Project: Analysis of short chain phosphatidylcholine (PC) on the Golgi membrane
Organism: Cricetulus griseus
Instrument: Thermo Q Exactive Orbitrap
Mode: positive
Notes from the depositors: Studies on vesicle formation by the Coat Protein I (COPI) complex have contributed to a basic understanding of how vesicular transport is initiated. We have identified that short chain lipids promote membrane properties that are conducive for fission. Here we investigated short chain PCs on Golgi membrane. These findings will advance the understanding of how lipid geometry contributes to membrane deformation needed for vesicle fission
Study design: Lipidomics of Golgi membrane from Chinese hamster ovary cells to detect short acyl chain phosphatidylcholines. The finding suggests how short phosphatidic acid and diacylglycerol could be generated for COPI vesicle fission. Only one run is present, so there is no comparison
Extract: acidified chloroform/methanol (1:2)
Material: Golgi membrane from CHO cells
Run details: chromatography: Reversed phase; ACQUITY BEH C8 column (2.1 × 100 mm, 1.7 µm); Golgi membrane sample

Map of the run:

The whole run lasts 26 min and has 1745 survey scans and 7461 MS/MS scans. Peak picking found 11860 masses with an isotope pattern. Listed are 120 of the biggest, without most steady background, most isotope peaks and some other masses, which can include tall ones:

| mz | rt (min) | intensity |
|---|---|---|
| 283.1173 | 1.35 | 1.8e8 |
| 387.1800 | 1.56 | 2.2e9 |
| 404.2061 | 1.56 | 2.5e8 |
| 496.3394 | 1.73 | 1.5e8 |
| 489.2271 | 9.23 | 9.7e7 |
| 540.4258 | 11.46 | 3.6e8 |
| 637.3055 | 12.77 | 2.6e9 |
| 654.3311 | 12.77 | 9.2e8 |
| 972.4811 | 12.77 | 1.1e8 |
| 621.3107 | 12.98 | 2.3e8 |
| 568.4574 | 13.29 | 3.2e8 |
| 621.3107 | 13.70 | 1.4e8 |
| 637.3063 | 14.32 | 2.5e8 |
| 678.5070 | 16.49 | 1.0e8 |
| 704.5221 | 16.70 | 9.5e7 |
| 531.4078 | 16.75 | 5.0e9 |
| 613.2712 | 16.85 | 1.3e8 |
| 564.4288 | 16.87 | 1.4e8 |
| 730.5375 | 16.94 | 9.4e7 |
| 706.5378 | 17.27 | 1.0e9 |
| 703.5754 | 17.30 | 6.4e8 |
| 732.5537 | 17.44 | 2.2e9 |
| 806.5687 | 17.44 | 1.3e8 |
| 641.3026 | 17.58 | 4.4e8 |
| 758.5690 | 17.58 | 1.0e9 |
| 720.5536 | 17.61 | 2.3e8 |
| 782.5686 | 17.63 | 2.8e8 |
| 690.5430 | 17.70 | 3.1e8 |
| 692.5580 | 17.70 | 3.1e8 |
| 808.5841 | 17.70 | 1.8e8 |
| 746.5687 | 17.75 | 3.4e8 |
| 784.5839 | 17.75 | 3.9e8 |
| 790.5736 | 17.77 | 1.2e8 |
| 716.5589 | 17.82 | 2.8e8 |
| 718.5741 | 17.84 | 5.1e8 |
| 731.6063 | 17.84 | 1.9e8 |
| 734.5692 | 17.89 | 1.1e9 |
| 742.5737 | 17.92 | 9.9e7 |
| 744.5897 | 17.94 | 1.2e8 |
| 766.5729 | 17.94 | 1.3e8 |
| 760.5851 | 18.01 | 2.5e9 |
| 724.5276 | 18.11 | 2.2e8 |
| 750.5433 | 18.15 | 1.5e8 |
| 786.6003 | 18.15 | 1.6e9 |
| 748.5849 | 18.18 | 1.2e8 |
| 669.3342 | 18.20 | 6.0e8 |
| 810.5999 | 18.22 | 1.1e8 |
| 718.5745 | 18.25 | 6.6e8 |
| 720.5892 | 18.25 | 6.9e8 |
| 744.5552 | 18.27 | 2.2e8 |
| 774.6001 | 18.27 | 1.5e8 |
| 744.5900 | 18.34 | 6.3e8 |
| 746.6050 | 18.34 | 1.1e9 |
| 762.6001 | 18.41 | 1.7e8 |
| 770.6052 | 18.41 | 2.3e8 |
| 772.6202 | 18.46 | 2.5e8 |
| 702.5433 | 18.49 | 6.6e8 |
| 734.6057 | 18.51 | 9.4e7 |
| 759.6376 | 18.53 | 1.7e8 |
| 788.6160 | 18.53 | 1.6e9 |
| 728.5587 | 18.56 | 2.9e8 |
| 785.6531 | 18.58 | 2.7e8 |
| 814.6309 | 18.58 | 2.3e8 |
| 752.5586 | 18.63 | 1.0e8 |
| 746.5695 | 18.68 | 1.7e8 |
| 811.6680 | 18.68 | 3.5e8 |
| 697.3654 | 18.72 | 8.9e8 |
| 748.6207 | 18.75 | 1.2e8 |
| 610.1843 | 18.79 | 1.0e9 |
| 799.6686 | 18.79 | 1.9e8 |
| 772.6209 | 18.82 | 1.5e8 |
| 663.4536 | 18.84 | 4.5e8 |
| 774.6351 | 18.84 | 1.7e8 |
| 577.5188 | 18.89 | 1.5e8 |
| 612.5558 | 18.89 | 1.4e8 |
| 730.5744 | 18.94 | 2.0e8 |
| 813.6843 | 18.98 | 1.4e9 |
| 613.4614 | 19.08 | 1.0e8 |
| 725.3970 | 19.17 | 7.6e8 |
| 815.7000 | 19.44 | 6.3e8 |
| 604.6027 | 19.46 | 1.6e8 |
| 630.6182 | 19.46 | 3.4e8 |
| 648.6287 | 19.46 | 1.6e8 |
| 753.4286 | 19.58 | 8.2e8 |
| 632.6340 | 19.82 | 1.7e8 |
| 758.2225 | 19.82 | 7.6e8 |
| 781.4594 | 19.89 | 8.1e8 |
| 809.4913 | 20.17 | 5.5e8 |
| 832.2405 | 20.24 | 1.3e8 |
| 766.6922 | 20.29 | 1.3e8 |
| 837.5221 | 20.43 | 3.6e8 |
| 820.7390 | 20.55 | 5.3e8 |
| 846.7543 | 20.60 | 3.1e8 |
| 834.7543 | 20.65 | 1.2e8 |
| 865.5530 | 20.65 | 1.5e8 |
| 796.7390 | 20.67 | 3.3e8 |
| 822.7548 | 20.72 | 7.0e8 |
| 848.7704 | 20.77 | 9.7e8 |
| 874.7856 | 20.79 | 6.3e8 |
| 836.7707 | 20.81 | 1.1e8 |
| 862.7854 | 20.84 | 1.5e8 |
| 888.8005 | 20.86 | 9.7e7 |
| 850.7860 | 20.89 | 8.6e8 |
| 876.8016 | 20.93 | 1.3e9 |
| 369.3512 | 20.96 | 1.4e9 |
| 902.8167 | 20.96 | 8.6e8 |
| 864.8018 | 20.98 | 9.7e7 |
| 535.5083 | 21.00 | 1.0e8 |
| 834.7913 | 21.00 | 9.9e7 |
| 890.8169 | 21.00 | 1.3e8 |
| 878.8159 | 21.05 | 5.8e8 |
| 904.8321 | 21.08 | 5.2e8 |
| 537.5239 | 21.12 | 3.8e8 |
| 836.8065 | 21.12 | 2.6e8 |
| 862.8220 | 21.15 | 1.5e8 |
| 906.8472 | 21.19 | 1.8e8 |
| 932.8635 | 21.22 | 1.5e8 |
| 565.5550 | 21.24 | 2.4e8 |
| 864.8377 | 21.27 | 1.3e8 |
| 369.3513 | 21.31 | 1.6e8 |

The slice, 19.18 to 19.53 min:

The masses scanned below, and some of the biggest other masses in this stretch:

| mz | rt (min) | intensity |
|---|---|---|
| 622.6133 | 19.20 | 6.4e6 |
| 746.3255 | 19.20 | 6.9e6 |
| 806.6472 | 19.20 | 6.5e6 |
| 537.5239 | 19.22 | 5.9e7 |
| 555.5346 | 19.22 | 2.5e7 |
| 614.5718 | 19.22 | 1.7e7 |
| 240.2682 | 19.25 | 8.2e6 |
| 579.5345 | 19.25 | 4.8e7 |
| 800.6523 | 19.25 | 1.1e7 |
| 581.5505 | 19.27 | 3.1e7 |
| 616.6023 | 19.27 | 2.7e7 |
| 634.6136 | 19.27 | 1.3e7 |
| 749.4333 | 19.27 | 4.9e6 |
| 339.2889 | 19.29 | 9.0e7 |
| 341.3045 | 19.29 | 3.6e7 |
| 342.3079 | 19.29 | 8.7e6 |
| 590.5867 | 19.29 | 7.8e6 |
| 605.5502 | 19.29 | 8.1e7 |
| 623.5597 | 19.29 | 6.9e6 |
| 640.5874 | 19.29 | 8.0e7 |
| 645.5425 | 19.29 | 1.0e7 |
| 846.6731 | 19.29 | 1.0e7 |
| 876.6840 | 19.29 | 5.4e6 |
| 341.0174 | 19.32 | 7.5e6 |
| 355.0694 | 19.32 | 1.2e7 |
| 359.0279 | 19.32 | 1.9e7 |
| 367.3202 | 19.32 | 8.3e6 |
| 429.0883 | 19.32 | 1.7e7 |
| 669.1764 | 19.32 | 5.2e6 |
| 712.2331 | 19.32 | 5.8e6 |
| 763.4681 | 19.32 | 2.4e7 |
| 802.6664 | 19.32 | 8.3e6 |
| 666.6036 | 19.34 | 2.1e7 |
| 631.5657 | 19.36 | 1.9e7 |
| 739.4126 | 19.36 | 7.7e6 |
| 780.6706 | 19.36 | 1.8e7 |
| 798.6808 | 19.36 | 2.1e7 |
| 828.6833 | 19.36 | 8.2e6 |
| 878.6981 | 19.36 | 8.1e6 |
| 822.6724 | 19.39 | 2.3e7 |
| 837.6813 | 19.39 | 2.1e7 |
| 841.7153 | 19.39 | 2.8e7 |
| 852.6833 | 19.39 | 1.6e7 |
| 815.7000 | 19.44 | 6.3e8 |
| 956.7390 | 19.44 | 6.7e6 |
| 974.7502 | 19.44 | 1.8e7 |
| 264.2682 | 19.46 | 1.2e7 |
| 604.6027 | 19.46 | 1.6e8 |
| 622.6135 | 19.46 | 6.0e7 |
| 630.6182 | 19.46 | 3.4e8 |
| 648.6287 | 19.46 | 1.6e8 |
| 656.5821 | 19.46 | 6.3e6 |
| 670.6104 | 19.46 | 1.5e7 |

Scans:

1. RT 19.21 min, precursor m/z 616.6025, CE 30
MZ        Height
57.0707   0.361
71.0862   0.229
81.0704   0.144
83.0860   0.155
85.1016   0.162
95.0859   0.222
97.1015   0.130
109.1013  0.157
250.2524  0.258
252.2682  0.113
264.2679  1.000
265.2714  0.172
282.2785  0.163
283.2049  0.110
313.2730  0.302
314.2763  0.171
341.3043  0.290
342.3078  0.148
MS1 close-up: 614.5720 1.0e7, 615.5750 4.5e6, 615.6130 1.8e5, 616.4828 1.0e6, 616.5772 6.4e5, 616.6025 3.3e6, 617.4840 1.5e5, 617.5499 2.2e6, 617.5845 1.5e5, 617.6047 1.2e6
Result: Level 3: Cer 18:1;O2/23:1 | C41H79NO3 | [M+H-H2O]+. Double-bond positions are not determined.

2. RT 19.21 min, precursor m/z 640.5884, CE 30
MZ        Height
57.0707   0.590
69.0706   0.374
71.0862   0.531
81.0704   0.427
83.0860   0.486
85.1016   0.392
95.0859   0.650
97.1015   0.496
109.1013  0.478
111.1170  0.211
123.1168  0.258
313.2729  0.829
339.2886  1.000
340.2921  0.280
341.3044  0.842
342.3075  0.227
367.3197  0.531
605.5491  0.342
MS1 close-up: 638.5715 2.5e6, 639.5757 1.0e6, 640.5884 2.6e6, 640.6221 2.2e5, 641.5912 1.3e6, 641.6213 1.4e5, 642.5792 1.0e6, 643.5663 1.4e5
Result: DG 36:1, C39H74O5, [M+NH4]+; diacylglycerol by its class-specific fragments.

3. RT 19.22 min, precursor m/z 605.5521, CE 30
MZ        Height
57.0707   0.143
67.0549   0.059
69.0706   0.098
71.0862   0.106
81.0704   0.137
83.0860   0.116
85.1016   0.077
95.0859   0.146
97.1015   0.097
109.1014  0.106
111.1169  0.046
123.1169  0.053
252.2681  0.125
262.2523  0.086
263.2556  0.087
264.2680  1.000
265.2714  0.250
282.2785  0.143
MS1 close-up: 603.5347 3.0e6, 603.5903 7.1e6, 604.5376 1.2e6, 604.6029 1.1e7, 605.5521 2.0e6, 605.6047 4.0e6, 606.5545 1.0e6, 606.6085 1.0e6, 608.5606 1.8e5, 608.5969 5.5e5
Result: Low-mass fragments fit 109.1014 C8H13+, 95.0859 C7H11+, 83.0860 C6H11+, 81.0704 C6H9+, 71.0862 C5H11+. The spectrum may be mixed.

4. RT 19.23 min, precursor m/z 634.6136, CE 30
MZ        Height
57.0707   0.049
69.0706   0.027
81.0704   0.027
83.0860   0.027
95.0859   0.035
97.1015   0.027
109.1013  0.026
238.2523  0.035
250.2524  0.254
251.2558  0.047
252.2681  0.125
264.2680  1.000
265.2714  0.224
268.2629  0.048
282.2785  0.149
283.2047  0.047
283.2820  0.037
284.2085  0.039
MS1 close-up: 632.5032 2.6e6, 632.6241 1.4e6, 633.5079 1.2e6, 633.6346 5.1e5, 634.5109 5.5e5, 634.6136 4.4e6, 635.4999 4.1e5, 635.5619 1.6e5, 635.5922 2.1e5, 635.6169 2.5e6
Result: Fragments are those of a ceramide. Mass fits Cer 18:1;O2/23:1, C41H79NO3, as [M+H]+. Double-bond positions are not determined.

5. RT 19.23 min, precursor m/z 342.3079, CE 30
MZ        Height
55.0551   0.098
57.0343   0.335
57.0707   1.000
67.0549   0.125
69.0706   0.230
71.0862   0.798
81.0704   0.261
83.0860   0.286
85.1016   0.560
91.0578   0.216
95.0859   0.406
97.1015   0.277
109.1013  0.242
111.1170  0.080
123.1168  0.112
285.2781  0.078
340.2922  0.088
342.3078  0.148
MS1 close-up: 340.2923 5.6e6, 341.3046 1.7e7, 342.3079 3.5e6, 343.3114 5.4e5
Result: Low-mass fragments fit 97.1015 C7H13+, 95.0859 C7H11+, 85.1016 C6H13+, 83.0860 C6H11+, 71.0862 C5H11+.

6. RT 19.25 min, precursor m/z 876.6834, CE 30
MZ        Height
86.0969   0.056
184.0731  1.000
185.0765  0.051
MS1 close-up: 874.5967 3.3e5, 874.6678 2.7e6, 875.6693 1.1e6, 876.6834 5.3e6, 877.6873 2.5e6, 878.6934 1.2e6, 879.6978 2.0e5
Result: ether phosphatidylcholine; PC O-44:6; C52H94NO7P; [M+H]+.

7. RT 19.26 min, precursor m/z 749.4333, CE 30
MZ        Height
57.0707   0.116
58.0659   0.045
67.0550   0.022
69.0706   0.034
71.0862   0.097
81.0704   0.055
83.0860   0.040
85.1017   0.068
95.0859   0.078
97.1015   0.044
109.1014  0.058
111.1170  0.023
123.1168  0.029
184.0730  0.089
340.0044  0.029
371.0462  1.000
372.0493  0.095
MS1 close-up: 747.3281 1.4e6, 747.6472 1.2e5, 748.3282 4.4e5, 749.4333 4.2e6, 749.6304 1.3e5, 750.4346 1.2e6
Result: Low-mass fragments fit 109.1014 C8H13+, 95.0859 C7H11+, 85.1017 C6H13+, 81.0704 C6H9+, 71.0862 C5H11+.

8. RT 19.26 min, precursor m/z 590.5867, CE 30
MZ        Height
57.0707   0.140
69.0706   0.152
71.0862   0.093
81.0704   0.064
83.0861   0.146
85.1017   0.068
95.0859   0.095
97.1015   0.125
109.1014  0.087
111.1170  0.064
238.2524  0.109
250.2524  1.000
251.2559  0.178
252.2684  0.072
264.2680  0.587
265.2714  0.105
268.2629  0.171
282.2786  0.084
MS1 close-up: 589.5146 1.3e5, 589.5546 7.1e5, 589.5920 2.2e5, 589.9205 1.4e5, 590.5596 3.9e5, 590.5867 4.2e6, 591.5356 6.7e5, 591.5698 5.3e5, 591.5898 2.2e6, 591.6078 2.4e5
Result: Fragment formulas: 250.2524 C17H32N+, 238.2524 C16H32N+, 97.1015 C7H13+, 83.0861 C6H11+, 69.0706 C5H9+, 57.0707 C4H9+. Fragments are those of a ceramide. Mass fits Cer 39:1;O2, C39H77NO3, as [M+H-H2O]+.

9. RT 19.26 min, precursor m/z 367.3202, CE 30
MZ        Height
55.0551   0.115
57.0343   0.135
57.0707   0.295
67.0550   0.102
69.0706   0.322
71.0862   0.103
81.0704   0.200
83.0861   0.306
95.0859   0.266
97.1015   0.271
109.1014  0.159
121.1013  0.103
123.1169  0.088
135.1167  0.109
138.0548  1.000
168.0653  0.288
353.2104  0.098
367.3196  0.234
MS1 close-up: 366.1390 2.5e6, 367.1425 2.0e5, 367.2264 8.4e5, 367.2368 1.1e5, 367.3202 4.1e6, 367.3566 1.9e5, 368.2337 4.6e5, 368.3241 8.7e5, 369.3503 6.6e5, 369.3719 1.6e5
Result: Peaks explained: 97.1015 C7H13+, 83.0861 C6H11+, 69.0706 C5H9+, 57.0707 C4H9+. Ion formula C23H43O3+; adduct and structure open. Estimated probability 1.00. Class: Glycerolipids.

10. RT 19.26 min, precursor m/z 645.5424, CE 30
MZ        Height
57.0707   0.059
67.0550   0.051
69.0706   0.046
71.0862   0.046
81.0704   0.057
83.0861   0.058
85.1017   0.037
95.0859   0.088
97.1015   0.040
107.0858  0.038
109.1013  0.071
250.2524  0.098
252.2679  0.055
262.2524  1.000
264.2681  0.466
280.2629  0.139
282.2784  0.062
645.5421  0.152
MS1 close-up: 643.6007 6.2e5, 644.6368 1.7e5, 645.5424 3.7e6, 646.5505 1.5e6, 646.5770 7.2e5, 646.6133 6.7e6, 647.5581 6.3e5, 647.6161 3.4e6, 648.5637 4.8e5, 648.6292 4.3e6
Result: Comes out with scan 2, and together they fit one molecule, C39H74O5, as [M+NH4]+ there and [M+Na]+ here. So this ion is probably C39H74NaO5+.

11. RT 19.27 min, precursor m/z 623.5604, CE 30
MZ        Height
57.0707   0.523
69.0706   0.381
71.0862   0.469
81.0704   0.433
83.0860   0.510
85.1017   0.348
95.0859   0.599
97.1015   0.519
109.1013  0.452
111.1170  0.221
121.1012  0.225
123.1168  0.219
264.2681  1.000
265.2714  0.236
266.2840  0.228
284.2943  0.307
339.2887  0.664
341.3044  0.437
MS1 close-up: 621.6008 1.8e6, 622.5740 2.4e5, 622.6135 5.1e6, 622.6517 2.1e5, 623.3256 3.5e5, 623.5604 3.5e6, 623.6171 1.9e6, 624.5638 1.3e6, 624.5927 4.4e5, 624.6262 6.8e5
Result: Elutes with scan 2, and together they fit one molecule, C39H74O5, as [M+NH4]+ there and [M+H]+ here. So this ion is probably C39H75O5+.

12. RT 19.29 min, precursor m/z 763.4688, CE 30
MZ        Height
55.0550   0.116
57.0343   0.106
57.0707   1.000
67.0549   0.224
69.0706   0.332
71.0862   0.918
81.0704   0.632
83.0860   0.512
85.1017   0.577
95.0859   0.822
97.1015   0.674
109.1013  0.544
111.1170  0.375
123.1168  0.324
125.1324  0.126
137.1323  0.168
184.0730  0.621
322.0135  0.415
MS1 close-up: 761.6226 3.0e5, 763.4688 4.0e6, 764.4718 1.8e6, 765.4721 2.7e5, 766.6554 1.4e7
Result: Low-mass fragments fit 97.1015 C7H13+, 95.0859 C7H11+, 85.1017 C6H13+, 81.0704 C6H9+, 71.0862 C5H11+.

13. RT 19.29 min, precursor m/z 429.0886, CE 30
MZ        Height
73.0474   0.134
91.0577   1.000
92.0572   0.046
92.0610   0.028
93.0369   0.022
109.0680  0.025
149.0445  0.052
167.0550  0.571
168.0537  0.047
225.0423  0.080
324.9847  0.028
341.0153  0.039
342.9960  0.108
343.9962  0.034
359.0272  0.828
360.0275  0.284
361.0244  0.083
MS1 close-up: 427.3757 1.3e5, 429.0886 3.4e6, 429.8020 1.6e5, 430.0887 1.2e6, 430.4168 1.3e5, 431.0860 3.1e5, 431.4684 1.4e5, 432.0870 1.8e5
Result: Reads as siloxane background ion. Estimated probability 0.95.

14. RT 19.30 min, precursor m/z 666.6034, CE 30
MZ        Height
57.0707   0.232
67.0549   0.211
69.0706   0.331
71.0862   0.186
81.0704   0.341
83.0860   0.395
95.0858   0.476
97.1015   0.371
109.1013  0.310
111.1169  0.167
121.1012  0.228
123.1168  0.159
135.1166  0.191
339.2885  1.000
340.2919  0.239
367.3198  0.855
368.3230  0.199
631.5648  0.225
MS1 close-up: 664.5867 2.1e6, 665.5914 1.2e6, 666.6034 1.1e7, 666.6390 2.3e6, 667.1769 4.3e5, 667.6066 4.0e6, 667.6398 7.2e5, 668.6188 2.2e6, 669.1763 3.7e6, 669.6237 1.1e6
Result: Fragment formulas: 109.1013 C8H13+, 97.1015 C7H13+, 95.0858 C7H11+, 83.0860 C6H11+, 81.0704 C6H9+, 69.0706 C5H9+. Ion formula C41H80NO5+; adduct and structure open. Estimated probability 1.00. Class: Glycerolipids.

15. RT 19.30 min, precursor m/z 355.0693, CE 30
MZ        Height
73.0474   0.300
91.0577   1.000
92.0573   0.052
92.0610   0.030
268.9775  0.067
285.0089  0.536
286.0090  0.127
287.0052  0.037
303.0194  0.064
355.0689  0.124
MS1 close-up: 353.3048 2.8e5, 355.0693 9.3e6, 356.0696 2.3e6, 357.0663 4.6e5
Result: Reads as siloxane background ion. Estimated probability 0.95.

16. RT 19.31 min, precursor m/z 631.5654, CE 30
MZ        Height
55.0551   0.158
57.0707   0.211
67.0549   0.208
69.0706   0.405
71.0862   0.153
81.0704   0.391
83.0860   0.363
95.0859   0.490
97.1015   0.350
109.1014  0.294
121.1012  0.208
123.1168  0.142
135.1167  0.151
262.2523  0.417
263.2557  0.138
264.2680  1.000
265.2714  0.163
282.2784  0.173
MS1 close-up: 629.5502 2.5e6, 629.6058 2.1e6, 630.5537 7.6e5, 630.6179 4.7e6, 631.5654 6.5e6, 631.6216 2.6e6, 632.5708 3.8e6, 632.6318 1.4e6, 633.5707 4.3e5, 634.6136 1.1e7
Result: Appears at about the same time as scan 14, whose fragments include this mass, so it may be a piece formed before the scan. Going by this scan only: Low-mass fragments fit 97.1015 C7H13+, 95.0859 C7H11+, 83.0860 C6H11+, 81.0704 C6H9+, 69.0706 C5H9+.

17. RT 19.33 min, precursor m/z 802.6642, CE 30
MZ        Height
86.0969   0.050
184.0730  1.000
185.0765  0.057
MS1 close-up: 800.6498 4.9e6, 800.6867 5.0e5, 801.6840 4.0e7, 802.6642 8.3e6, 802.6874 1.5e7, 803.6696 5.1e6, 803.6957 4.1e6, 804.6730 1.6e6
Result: Probably PC O-38:1, C46H92NO7P, as [M+H]+. Estimated probability 0.89. The spectrum may be mixed.

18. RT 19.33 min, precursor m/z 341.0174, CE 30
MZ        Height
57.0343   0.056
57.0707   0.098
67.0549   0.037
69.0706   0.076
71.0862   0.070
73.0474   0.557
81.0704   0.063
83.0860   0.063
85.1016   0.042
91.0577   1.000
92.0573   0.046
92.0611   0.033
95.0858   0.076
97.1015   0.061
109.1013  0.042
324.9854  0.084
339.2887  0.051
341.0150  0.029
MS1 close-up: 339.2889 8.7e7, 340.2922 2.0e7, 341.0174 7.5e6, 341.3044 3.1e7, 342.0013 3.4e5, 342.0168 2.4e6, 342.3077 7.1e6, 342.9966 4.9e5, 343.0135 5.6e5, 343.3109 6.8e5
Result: Reads as metal adduct ion. Estimated probability 0.82. The spectrum may be mixed.

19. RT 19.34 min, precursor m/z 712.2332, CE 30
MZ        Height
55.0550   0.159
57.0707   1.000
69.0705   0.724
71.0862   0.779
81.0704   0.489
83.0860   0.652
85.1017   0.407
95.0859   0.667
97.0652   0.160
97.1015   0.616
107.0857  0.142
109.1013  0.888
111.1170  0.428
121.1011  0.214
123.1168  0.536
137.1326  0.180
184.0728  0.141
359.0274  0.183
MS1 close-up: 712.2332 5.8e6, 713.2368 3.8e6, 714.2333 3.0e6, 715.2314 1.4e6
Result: Low-mass fragments fit 109.1013 C8H13+, 95.0859 C7H11+, 83.0860 C6H11+, 71.0862 C5H11+, 69.0705 C5H9+.

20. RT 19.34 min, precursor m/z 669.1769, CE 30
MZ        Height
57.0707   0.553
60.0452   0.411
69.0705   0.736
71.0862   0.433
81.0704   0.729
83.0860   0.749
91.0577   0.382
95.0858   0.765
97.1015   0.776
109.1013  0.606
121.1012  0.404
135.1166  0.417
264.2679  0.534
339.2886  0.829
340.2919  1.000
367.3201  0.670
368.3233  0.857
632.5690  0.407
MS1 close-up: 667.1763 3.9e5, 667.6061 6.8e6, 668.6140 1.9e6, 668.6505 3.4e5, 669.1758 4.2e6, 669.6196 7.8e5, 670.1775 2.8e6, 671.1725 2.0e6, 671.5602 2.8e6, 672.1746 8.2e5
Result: Low-mass fragments fit 97.1015 C7H13+, 95.0858 C7H11+, 83.0860 C6H11+, 81.0704 C6H9+, 69.0705 C5H9+.

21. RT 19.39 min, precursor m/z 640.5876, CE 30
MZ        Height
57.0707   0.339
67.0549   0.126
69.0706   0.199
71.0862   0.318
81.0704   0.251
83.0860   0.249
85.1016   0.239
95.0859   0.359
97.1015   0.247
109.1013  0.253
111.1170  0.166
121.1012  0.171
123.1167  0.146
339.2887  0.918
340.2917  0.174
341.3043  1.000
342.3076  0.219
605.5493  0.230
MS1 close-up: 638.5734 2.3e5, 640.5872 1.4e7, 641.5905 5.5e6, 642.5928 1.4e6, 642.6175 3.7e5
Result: Fragments are those of a diacylglycerol. Mass fits DG 18:0_18:1, C39H74O5, as [M+NH4]+.

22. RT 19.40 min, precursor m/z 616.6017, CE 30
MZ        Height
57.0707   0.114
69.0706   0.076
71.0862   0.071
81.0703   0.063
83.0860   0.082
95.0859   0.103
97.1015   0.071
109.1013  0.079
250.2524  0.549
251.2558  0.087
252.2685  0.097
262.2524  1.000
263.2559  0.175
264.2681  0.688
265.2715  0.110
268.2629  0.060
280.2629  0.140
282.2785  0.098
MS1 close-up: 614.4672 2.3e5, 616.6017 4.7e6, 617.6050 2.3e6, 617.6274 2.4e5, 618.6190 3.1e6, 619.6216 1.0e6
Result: Peaks explained: 264.2681 C18H34N+, 250.2524 C17H32N+. Level 3: Cer 41:2;O2 | C41H79NO3 | [M+H-H2O]+.

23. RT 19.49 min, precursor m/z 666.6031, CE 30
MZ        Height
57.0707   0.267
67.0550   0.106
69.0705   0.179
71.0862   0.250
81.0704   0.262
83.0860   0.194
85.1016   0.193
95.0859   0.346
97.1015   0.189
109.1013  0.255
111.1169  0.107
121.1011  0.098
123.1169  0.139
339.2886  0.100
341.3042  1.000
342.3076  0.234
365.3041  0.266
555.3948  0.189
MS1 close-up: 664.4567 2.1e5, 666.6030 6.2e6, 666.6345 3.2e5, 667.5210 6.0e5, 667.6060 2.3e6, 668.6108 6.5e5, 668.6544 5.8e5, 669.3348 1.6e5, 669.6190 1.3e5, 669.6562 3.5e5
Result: Level 3: DG 18:0_20:2 | C41H76O5 | [M+NH4]+.

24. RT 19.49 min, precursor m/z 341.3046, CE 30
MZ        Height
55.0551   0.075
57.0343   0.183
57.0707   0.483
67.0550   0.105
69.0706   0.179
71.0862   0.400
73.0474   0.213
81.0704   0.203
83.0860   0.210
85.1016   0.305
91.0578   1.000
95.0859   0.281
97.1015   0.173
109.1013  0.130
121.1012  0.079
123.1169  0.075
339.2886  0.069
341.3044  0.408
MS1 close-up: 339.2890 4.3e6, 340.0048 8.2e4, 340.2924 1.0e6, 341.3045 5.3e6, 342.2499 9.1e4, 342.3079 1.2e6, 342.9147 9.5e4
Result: This mass peaks at the same time as that of scan 2, which has this ion among its fragments, so it may be a piece formed before the scan. Going by this scan only: Ion formula C21H41O3+; adduct and structure open. Estimated probability 1.00. Class: Glycerolipids.

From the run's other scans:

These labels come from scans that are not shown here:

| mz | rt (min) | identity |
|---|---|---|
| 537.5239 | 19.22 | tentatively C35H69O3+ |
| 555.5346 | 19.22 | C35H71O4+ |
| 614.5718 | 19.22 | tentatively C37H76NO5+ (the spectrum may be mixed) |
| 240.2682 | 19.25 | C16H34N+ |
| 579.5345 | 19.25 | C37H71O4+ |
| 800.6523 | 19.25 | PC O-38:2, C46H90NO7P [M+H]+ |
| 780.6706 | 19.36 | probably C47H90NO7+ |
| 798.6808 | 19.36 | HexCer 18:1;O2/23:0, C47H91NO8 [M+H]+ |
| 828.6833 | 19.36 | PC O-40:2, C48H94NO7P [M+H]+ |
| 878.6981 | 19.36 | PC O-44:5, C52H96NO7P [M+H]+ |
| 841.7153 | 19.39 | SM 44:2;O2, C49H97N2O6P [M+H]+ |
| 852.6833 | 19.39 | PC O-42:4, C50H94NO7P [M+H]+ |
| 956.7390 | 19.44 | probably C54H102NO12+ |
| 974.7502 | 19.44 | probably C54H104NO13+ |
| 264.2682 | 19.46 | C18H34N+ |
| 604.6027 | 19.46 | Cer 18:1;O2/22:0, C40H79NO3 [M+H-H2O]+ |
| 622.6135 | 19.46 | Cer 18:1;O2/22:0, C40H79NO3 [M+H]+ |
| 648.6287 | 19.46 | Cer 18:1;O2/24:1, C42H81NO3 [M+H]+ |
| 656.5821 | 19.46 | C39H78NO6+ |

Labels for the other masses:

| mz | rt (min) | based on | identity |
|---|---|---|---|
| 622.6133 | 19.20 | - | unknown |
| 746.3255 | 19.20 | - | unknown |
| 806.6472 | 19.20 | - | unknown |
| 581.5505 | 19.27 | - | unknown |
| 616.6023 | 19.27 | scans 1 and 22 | Cer 18:1;O2/23:1, C41H79NO3 [M+H-H2O]+ |
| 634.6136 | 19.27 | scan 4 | Cer 18:1;O2/23:1, C41H79NO3 [M+H]+ |
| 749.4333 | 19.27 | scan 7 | unknown |
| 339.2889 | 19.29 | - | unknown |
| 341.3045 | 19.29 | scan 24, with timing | C21H41O3+, probably an in-source fragment of the molecule that gives 640.5874 (DG 36:1) |
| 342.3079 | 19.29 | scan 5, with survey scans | probably an isotope peak of 341.3045 |
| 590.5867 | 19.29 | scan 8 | Cer 39:1;O2, C39H77NO3 [M+H-H2O]+ |
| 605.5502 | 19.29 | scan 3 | unknown |
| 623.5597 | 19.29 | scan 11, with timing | probably [M+H]+ of the molecule that gives 640.5874 (DG 36:1) |
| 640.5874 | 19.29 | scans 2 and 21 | DG 36:1, C39H74O5 [M+NH4]+ |
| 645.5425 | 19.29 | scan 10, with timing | probably [M+Na]+ of the molecule that gives 640.5874 (DG 36:1) |
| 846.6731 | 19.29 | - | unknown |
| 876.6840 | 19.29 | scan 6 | PC O-44:6, C52H94NO7P [M+H]+ |
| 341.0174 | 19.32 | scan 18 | probably a metal adduct ion |
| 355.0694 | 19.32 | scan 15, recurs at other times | probably a siloxane background ion (perhaps background, or a peak's tail) |
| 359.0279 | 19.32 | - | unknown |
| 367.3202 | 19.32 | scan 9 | C23H43O3+ |
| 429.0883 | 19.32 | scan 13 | probably a siloxane background ion |
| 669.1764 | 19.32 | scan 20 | unknown |
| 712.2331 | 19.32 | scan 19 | unknown |
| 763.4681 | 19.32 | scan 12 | unknown |
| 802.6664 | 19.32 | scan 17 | likely PC O-38:1, C46H92NO7P [M+H]+ (the spectrum may be mixed) |
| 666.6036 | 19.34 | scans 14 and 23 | DG 18:0_20:2, C41H76O5 [M+NH4]+ |
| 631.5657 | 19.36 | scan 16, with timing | probably [M+H-H2O]+ of the molecule that gives 666.6036 (DG 18:0_20:2) |
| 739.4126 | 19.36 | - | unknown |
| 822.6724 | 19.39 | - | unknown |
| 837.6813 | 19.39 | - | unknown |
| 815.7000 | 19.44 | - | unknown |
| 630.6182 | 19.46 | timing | probably [M+H-H2O]+ of the molecule that gives 648.6287 (Cer 18:1;O2/24:1) |
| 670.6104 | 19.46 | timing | probably [M+Na]+ of the molecule that gives 648.6287 (Cer 18:1;O2/24:1) |

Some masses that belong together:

- At 19.29 min, 4 masses probably come from one molecule, DG 36:1 (C39H74O5): 640.5874 [M+NH4]+, 623.5597 [M+H]+, 645.5425 [M+Na]+ and 341.3045 fragment.
- At 19.34 min, 2 masses probably come from one molecule, DG 18:0_20:2 (C41H76O5): 666.6036 [M+NH4]+ and 631.5657 [M+H-H2O]+.
- At 19.46 min, 3 masses probably come from one molecule, Cer 18:1;O2/24:1 (C42H81NO3): 648.6287 [M+H]+, 670.6104 [M+Na]+ and 630.6182 [M+H-H2O]+.